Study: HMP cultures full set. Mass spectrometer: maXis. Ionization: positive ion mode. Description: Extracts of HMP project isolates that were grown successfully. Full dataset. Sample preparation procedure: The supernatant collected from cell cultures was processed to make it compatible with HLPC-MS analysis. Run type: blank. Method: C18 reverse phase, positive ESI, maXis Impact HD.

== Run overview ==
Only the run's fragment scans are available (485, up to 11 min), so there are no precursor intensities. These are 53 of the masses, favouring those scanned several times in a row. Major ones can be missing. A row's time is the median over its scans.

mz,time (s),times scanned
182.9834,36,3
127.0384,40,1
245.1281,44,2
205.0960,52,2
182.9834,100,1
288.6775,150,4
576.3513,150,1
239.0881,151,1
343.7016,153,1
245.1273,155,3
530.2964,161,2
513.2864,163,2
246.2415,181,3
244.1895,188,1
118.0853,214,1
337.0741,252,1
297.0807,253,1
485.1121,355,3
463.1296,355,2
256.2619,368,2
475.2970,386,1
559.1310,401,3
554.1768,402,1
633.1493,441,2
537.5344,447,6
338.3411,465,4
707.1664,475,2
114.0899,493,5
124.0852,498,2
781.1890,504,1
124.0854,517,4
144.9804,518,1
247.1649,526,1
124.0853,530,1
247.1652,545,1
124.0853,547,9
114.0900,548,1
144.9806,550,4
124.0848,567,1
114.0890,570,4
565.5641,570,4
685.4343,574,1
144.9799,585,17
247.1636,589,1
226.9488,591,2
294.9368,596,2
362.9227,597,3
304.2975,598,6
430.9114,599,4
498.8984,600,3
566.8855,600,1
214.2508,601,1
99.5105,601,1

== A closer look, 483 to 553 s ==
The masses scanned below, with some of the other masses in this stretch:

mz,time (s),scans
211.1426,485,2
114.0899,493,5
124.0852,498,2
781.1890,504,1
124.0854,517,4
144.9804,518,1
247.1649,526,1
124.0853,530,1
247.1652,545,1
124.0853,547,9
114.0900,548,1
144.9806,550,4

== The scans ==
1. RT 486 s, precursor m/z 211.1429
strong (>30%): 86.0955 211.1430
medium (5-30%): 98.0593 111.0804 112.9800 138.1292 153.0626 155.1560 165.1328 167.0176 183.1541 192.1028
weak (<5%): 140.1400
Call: [M+H]+ of C11H18N2O2; a weak lead is Cyclo(proline-leucine), CC(C)CC1NC(=O)C2CCCN2C1=O or something close to it.

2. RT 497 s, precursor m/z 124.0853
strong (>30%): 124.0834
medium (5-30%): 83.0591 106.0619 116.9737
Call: Tentative composition C4H11N3Na+. This scan alone may not settle the call.
Peaks:
- 83.0591 = C4H7N2+
- 124.0834 = C4H11N3Na+ (precursor)

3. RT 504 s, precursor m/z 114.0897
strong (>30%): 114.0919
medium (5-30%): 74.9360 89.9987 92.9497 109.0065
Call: Tentative composition C6H12NO+.

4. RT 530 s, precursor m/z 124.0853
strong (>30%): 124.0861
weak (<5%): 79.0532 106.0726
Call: Ion formula C6H10N3+; adduct and structure open.

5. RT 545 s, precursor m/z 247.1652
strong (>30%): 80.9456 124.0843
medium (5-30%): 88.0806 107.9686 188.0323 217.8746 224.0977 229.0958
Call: Tentative composition C12H19N6+. This scan alone may not settle the call. Some main peaks are unassigned, so the spectrum may be mixed.

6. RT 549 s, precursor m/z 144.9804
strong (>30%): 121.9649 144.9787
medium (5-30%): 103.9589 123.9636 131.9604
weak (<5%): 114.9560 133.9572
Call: Reads as inorganic or metal-containing ion.

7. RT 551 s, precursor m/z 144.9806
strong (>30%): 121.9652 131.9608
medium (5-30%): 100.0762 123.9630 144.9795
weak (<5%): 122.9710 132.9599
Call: Reads as inorganic or metal-containing ion.

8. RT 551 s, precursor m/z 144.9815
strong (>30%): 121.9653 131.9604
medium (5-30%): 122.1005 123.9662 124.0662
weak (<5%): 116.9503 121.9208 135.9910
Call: Reads as inorganic or metal-containing ion.

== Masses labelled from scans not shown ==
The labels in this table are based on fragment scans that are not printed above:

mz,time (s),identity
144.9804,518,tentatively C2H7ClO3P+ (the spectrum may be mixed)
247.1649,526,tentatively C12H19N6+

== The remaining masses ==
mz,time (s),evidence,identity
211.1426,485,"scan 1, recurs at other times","tentatively Cyclo(proline-leucine) or an isomer, C11H18N2O2 [M+H]+ (perhaps background, or a peak's tail)"
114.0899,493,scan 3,tentatively C6H12NO+
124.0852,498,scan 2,tentatively C4H11N3Na+
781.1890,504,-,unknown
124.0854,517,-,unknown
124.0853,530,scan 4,probably C6H10N3+
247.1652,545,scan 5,tentatively C12H19N6+ (the spectrum may be mixed)
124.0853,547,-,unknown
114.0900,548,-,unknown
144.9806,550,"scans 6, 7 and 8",probably an inorganic or metal-containing ion